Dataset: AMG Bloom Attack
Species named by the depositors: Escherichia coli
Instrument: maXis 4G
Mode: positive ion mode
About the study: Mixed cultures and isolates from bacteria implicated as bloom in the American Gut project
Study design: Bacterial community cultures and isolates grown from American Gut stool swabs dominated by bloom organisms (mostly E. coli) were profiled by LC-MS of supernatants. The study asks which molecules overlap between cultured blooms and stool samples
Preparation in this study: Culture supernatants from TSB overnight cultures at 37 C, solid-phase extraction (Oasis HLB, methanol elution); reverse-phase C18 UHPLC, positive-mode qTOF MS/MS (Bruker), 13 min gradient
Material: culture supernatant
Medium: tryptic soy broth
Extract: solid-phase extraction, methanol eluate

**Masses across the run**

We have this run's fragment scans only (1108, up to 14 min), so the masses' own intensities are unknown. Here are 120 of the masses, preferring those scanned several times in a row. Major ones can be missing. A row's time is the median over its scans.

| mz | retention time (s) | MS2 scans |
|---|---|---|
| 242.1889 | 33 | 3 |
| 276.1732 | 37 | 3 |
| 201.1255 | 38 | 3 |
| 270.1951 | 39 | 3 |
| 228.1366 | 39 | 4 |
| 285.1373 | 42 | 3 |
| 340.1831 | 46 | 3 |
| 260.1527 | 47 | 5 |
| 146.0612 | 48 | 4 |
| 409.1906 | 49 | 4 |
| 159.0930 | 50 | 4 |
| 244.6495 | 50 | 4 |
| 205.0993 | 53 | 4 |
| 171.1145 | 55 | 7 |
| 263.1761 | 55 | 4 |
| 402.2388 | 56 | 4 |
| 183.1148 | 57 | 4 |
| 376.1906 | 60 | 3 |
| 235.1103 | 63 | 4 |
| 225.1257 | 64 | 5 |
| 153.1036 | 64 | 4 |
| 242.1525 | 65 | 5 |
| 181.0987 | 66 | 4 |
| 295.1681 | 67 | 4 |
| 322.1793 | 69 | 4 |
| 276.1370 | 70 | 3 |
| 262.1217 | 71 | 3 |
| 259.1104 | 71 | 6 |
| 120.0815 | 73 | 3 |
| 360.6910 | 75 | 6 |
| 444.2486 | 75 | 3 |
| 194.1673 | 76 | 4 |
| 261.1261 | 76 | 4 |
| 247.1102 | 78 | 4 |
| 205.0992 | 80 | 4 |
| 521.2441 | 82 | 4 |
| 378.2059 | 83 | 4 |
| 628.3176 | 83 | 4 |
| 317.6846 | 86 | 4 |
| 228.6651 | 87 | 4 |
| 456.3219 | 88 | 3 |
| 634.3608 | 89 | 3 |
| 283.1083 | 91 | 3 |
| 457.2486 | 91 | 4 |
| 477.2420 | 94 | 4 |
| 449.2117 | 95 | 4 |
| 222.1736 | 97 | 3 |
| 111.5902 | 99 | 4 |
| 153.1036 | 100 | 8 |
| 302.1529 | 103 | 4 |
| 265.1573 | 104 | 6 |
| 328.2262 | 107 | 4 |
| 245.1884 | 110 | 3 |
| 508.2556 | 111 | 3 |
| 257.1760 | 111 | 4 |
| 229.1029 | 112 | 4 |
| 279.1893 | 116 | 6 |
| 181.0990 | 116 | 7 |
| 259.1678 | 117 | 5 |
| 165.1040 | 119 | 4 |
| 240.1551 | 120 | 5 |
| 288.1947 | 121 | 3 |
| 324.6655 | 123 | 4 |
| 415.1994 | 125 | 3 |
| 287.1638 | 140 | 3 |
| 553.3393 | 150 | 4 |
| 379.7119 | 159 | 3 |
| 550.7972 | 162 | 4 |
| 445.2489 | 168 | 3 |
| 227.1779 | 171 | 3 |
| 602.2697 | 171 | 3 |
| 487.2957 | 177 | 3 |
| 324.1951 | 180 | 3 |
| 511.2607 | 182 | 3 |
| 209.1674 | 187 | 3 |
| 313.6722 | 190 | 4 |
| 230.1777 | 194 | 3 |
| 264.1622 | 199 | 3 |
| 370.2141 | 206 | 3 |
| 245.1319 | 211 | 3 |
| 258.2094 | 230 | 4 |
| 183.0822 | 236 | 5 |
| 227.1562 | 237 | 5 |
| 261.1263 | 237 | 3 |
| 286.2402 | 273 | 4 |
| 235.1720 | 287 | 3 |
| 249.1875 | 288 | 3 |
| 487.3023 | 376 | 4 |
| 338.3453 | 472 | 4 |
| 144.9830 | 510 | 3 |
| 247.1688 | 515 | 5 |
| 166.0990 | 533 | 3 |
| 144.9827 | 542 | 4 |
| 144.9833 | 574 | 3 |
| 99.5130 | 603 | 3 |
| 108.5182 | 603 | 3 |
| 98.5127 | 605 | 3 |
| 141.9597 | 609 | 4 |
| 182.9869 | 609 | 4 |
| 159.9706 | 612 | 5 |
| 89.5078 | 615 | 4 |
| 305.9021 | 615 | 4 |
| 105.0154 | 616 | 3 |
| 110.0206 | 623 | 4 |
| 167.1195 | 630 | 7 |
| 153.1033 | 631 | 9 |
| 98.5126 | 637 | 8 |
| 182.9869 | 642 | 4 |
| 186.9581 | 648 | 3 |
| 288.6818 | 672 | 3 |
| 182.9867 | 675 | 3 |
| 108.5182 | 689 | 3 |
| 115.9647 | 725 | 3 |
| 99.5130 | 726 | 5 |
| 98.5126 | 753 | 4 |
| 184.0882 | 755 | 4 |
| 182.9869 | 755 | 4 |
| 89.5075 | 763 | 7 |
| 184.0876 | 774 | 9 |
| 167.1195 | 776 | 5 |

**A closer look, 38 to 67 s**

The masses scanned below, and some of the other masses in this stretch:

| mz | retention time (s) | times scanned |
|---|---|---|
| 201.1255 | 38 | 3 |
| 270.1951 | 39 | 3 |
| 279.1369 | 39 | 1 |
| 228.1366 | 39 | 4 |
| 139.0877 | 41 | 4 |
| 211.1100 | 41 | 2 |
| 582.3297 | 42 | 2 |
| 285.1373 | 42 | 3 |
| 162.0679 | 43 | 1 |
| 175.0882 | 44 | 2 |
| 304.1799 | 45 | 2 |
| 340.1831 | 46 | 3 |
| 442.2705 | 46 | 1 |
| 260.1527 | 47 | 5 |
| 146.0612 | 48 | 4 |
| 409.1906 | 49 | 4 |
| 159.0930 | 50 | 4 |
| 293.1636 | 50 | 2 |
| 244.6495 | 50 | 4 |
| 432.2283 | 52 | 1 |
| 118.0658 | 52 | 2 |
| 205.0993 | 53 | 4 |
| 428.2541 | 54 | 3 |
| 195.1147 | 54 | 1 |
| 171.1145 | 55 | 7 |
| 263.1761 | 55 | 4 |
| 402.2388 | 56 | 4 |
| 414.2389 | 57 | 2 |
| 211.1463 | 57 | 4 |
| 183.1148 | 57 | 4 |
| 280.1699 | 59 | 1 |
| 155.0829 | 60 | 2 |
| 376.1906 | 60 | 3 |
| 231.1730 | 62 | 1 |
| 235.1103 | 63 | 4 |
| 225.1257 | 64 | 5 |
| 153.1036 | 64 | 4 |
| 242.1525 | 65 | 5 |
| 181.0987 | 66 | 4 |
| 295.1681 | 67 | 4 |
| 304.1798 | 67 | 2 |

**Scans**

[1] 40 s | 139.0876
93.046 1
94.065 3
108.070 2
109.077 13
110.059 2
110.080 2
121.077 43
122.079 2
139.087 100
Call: C7H11N2O+; most likely C7H10N2O as [M+H]+. No structure assigned.
Assigned peaks: 139.087 = C7H11N2O+ precursor | 121.077 = C7H9N2+ loss of H2O | 109.077 = C6H9N2+ loss of CH2O | 94.065 = C6H8N+ loss of CH3NO
Structure candidates for C7H10N2O [M+H]+, most likely first: 2-(3-methylpyrazin-2-yl)ethanol, Cc1nccnc1CCO 23% | 2-(6-methylpyrazin-2-yl)ethanol, Cc1cncc(CCO)n1 21% | 2-(5-methylpyrazin-2-yl)ethanol, Cc1cnc(CCO)cn1 5% | 3-(2-methyl-1H-imidazol-5-yl)prop-2-en-1-ol, Cc1ncc(C=CCO)[nH]1 3% | none of these 48%

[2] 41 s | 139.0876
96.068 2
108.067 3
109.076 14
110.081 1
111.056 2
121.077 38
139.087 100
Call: C7H11N2O+; most likely C7H10N2O as [M+H]+. No structure assigned.
Assigned peaks: 139.087 = C7H11N2O+ precursor | 121.077 = C7H9N2+ loss of H2O | 111.056 = C5H7N2O+ loss of C2H4 | 109.076 = C6H9N2+ loss of CH2O
Structure candidates for C7H10N2O [M+H]+, most likely first: 2-(3-methylpyrazin-2-yl)ethanol, Cc1nccnc1CCO 24% | 2-(6-methylpyrazin-2-yl)ethanol, Cc1cncc(CCO)n1 21% | 2-(5-methylpyrazin-2-yl)ethanol, Cc1cnc(CCO)cn1 5% | 3-(2-methyl-1H-imidazol-5-yl)prop-2-en-1-ol, Cc1ncc(C=CCO)[nH]1 3% | none of these 47%

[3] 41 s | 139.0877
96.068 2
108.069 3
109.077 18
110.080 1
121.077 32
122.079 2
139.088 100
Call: C7H11N2O+; most likely C7H10N2O as [M+H]+. No structure assigned.
Assigned peaks: 139.088 = C7H11N2O+ precursor | 121.077 = C7H9N2+ loss of H2O | 109.077 = C6H9N2+ loss of CH2O
Structure candidates for C7H10N2O [M+H]+, most likely first: 2-(3-methylpyrazin-2-yl)ethanol, Cc1nccnc1CCO 24% | 2-(6-methylpyrazin-2-yl)ethanol, Cc1cncc(CCO)n1 21% | 2-(5-methylpyrazin-2-yl)ethanol, Cc1cnc(CCO)cn1 5% | 3-(2-methyl-1H-imidazol-5-yl)prop-2-en-1-ol, Cc1ncc(C=CCO)[nH]1 3% | none of these 47%

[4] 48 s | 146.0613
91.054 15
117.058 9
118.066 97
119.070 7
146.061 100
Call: Ion formula C9H8NO+; adduct and structure open.
Assigned peaks: 146.061 = C9H8NO+ precursor | 118.066 = C8H8N+ loss of CO | 91.054 = C7H7+ loss of C2HNO

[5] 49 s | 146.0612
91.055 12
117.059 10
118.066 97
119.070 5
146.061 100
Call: Ion formula C9H8NO+; adduct and structure open.
Assigned peaks: 146.061 = C9H8NO+ precursor | 118.066 = C8H8N+ loss of CO | 91.055 = C7H7+ loss of C2HNO

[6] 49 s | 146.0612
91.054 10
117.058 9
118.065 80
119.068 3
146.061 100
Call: Ion formula C9H8NO+; adduct and structure open.
Assigned peaks: 146.061 = C9H8NO+ precursor | 118.065 = C8H8N+ loss of CO | 91.054 = C7H7+ loss of C2HNO

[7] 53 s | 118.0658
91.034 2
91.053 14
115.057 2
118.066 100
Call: Ion formula C8H8N+; adduct and structure open.
Assigned peaks: 118.066 = C8H8N+ precursor | 91.053 = C7H7+ loss of HCN

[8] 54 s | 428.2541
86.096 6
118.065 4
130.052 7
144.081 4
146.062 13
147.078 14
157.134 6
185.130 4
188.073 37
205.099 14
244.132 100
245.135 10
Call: C19H34N5O6+; most likely C19H33N5O6 as [M+H]+. No structure assigned. Class: Polypeptides.
Assigned peaks: 205.099 = C16H13+ | 185.130 = C14H17+ | 157.134 = C8H17N2O+ | 86.096 = C5H12N+
Structure candidates for C19H33N5O6 [M+H]+, most likely first: CC(C)CC(NC(=O)C(C)N)C(=O)N1CCCC1C(=O)NC(CCC(N)=O)C(=O)O (in silico) 13% | CCC(C)C(NC(=O)C(C)N)C(=O)N1CCCC1C(=O)NC(CCC(N)=O)C(=O)O (in silico) 8% | none of these 79%

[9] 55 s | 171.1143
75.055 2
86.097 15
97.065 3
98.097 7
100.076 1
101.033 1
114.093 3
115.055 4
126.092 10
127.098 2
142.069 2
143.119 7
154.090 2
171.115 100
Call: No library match. Tentative formulas, best first: C8H15N2O2+, score 0.84. If C8H15N2O2+: peaks explained: 143.119 C7H15N2O+, 126.092 C7H12NO+, 101.033 C3H5N2O2+, 100.076 C5H10NO+, 98.097 C6H12N+, 97.065 C6H9O+, 86.097 C5H12N+, 75.055 C2H7N2O+. Precursor loses CO to 143.119, CH3NO to 126.092.

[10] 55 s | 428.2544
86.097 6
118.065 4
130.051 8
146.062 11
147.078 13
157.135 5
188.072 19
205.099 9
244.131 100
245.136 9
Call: C19H34N5O6+; most likely C19H33N5O6 as [M+H]+. No structure assigned. Class: Polypeptides.
Assigned peaks: 205.099 = C16H13+ | 130.051 = C5H8NO3+ | 86.097 = C5H12N+
Structure candidates for C19H33N5O6 [M+H]+, most likely first: CC(C)CC(NC(=O)C(C)N)C(=O)N1CCCC1C(=O)NC(CCC(N)=O)C(=O)O (in silico) 13% | CCC(C)C(NC(=O)C(C)N)C(=O)N1CCCC1C(=O)NC(CCC(N)=O)C(=O)O (in silico) 8% | none of these 79%

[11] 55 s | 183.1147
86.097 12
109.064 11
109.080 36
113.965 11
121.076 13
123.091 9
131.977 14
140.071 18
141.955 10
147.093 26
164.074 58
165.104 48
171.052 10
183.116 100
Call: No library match. Formula: undetermined. Precursor loses H2O to 165.104, 2 H2O to 147.093. Fragments with one fitting formula: 86.097 C5H12N+.

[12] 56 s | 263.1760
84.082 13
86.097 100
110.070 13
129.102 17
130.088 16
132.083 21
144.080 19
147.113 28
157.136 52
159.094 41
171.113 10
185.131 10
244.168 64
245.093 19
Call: Tentative composition C15H23N2O2+. This scan alone may not settle the call.
Assigned peaks: 185.131 = C14H17+ loss of CH6N2O2 | 171.113 = C8H15N2O2+ loss of C7H8 | 147.113 = C6H15N2O2+ loss of C9H8 | 144.080 = C10H10N+ loss of C5H13NO2 | 130.088 = C6H12NO2+ loss of C9H11N | 129.102 = C6H13N2O+ loss of C9H10O | 86.097 = C5H12N+ loss of C10H11NO2 | 84.082 = C5H10N+ loss of C10H13NO2

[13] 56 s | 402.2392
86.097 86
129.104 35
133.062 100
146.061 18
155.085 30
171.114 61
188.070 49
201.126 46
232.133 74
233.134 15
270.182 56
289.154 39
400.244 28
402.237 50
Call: C17H32N5O6+; most likely C17H31N5O6 as [M+H]+. No structure assigned. Class: Polypeptides.
Assigned peaks: 402.237 = C17H32N5O6+ precursor | 289.154 = C16H21N2O3+ | 270.182 = C13H24N3O3+ loss of C4H8N2O3 | 232.133 = C14H18NO2+ | 188.070 = C11H10NO2+ | 171.114 = C8H15N2O2+ | 155.085 = C12H11+ | 146.061 = C9H8NO+ | 133.062 = C4H9N2O3+ | 86.097 = C5H12N+
Structure candidates for C17H31N5O6 [M+H]+, most likely first: CCC(C)C(N)C(=O)NCC(=O)NC(C(=O)NC(CC(N)=O)C(=O)O)C(C)C (in silico) 7% | CC(C)CC(N)C(=O)NCC(=O)NC(C(=O)NC(CC(N)=O)C(=O)O)C(C)C (in silico) 5% | none of these 88%

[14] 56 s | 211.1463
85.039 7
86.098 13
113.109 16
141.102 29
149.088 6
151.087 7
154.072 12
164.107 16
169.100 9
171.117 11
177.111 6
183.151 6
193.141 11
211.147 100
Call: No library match. Formula: undetermined. Precursor loses CO to 183.151. Fragments with one fitting formula: 171.117 C13H15+, 86.098 C5H12N+.

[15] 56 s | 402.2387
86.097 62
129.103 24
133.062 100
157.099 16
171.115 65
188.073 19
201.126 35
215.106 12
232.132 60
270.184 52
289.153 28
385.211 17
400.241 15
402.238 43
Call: C17H32N5O6+; most likely C17H31N5O6 as [M+H]+. No structure assigned. Class: Polypeptides.
Assigned peaks: 402.238 = C17H32N5O6+ precursor | 232.132 = C14H18NO2+ | 215.106 = C14H15O2+ | 201.126 = C14H17O+ | 171.115 = C13H15+ | 133.062 = C4H9N2O3+ | 129.103 = C6H13N2O+ | 86.097 = C5H12N+

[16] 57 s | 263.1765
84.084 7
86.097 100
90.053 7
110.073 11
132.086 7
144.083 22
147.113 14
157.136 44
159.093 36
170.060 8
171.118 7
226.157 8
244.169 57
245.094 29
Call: Tentative composition C15H23N2O2+. This scan alone may not settle the call.

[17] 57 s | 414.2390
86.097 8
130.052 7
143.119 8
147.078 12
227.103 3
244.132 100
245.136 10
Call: C18H32N5O6+; most likely C18H31N5O6 as [M+H]+. No structure assigned. Class: Polypeptides.
Assigned peaks: 244.132 = C15H18NO2+ | 147.078 = C5H11N2O3+ | 143.119 = C7H15N2O+ | 86.097 = C5H12N+
Structure candidates for C18H31N5O6 [M+H]+, most likely first: CCC(C)C(NC(=O)CN)C(=O)N1CCCC1C(=O)NC(CCC(N)=O)C(=O)O (in silico) 11% | CC(C)CC(NC(=O)CN)C(=O)N1CCCC1C(=O)NC(CCC(N)=O)C(=O)O (in silico) 5% | none of these 84%

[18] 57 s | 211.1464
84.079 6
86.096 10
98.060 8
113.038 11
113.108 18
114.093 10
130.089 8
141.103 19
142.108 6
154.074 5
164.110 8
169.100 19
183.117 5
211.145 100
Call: Tentative composition C11H19N2O2+. This scan alone may not settle the call.

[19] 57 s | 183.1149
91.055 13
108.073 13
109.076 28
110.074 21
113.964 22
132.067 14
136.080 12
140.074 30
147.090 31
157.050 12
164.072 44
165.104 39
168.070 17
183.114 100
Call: Ion formula C9H15N2O2+; adduct and structure open. This scan alone may not settle the call.

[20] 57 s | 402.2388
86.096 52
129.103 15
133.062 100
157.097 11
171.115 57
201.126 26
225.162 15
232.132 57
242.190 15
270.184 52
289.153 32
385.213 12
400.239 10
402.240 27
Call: C17H32N5O6+; most likely C17H31N5O6 as [M+H]+. No structure assigned. Class: Polypeptides.
Assigned peaks: 232.132 = C14H18NO2+ | 171.115 = C13H15+ | 157.097 = C7H13N2O2+ | 129.103 = C6H13N2O+ | 86.096 = C5H12N+
Structure candidates for C17H31N5O6 [M+H]+, most likely first: CCC(C)C(N)C(=O)NCC(=O)NC(C(=O)NC(CC(N)=O)C(=O)O)C(C)C (in silico) 7% | CC(C)CC(N)C(=O)NCC(=O)NC(C(=O)NC(CC(N)=O)C(=O)O)C(C)C (in silico) 5% | none of these 88%

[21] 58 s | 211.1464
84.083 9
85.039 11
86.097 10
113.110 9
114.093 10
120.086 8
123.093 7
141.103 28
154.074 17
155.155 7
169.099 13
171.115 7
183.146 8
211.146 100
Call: Ion formula C11H19N2O2+; adduct and structure open. This scan alone may not settle the call.

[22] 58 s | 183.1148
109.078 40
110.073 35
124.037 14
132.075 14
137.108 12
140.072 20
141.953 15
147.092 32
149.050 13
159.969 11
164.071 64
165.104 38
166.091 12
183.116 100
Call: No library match. Formula: undetermined. Precursor loses H2O to 165.104, 2 H2O to 147.092, CH2O2 to 137.108. Fragments with one fitting formula: 140.072 C7H10NO2+, 137.108 C8H13N2+.

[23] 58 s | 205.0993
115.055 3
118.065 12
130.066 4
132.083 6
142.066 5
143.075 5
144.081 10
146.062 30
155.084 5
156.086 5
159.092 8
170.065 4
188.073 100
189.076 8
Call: Ion formula C11H13N2O2+; adduct and structure open. This scan alone may not settle the call.

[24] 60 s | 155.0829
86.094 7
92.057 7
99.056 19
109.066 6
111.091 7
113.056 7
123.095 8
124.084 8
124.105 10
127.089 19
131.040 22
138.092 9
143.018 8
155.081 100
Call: Tentative composition C7H11N2O2+. This scan alone may not settle the call.

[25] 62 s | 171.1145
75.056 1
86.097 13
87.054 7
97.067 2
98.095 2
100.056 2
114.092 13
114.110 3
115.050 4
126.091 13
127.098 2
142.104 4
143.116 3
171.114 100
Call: Ion formula C8H15N2O2+; adduct and structure open. Class: Carboxylic acids and derivatives. Possibly formed in the source.
Assigned peaks: 171.114 = C8H15N2O2+ precursor | 126.091 = C7H12NO+ loss of CH3NO | 115.050 = C4H7N2O2+ loss of C4H8 | 114.092 = C6H12NO+ loss of C2H3NO | 98.095 = C6H12N+ loss of C2H3NO2 | 87.054 = C3H7N2O+ loss of C5H8O | 86.097 = C5H12N+ loss of C3H3NO2 | 75.056 = C2H7N2O+ loss of C6H8O

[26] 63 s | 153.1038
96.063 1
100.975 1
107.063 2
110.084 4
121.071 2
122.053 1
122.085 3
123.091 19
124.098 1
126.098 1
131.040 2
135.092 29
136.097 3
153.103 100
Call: C8H13N2O+; most likely C8H12N2O as [M+H]+. No structure assigned.
Assigned peaks: 153.103 = C8H13N2O+ precursor | 135.092 = C8H11N2+ loss of H2O | 123.091 = C7H11N2+ loss of CH2O

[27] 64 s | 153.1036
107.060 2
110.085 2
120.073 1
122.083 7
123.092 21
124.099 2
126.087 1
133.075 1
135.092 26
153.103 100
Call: C8H13N2O+; most likely C8H12N2O as [M+H]+. No structure assigned.
Assigned peaks: 153.103 = C8H13N2O+ precursor | 135.092 = C8H11N2+ loss of H2O | 123.092 = C7H11N2+ loss of CH2O | 107.060 = C6H7N2+ loss of C2H6O

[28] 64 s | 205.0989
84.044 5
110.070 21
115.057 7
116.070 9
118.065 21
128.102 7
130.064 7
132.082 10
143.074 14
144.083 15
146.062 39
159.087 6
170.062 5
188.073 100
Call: Ion formula C11H13N2O2+; adduct and structure open. This scan alone may not settle the call.

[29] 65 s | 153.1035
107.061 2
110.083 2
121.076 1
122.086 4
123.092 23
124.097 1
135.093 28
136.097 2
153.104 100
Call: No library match. Tentative formulas, best first: C8H13N2O+, score 0.80. If right, neutral C8H12N2O, [M+H]+. If C8H13N2O+: peaks explained: 135.093 C8H11N2+, 123.092 C7H11N2+, 121.076 C7H9N2+, 107.061 C6H7N2+. Precursor loses H2O to 135.093, CH2O to 123.092.

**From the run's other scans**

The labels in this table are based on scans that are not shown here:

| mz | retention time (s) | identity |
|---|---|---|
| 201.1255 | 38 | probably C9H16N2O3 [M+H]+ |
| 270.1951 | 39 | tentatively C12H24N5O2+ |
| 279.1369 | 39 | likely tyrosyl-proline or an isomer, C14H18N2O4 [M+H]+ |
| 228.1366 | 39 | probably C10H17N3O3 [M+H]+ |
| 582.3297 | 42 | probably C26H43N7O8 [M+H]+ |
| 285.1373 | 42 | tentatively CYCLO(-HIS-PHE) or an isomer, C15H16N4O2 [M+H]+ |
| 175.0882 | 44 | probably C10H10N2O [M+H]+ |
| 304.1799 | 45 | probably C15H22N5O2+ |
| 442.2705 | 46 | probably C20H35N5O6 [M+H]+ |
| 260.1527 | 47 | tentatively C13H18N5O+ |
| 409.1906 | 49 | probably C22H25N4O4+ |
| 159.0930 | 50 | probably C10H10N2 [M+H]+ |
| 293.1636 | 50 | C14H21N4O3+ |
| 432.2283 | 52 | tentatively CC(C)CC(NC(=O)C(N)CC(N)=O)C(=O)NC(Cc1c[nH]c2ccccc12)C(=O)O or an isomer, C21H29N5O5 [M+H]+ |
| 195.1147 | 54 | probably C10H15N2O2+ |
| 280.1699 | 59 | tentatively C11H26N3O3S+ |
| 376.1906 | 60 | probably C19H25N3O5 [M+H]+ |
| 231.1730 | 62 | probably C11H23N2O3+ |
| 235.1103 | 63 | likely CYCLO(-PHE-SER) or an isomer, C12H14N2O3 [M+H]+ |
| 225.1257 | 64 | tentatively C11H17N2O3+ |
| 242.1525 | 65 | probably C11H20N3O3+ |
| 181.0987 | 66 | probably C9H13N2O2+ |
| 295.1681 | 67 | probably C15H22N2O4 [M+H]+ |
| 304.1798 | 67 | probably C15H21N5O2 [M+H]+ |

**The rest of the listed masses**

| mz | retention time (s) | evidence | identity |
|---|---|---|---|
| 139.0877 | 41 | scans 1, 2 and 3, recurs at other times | probably C7H10N2O [M+H]+ (perhaps background, or a peak's tail) |
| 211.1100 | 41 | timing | probably [M+H-NH3]+ of the molecule that gives 228.1366 (C10H17N3O3) |
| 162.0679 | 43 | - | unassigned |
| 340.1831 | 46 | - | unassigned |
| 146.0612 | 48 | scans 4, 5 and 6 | C9H8NO+ |
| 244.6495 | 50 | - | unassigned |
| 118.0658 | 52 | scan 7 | C8H8N+ |
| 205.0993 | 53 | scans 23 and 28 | probably C11H13N2O2+ |
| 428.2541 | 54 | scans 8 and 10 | probably C19H33N5O6 [M+H]+ |
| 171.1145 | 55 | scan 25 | C8H15N2O2+ |
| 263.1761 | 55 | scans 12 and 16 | tentatively C15H23N2O2+ |
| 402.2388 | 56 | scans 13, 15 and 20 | probably C17H31N5O6 [M+H]+ |
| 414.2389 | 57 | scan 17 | probably C18H31N5O6 [M+H]+ |
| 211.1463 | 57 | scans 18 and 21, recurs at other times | tentatively C11H19N2O2+ (perhaps background, or a peak's tail) |
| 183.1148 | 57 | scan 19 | probably C9H15N2O2+ |
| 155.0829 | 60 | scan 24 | tentatively C7H11N2O2+ |
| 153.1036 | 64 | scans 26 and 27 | probably C8H12N2O [M+H]+ |

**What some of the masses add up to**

- At 39 s, 2 masses probably come from one molecule, C10H17N3O3: 228.1366 [M+H]+ and 211.1100 [M+H-NH3]+.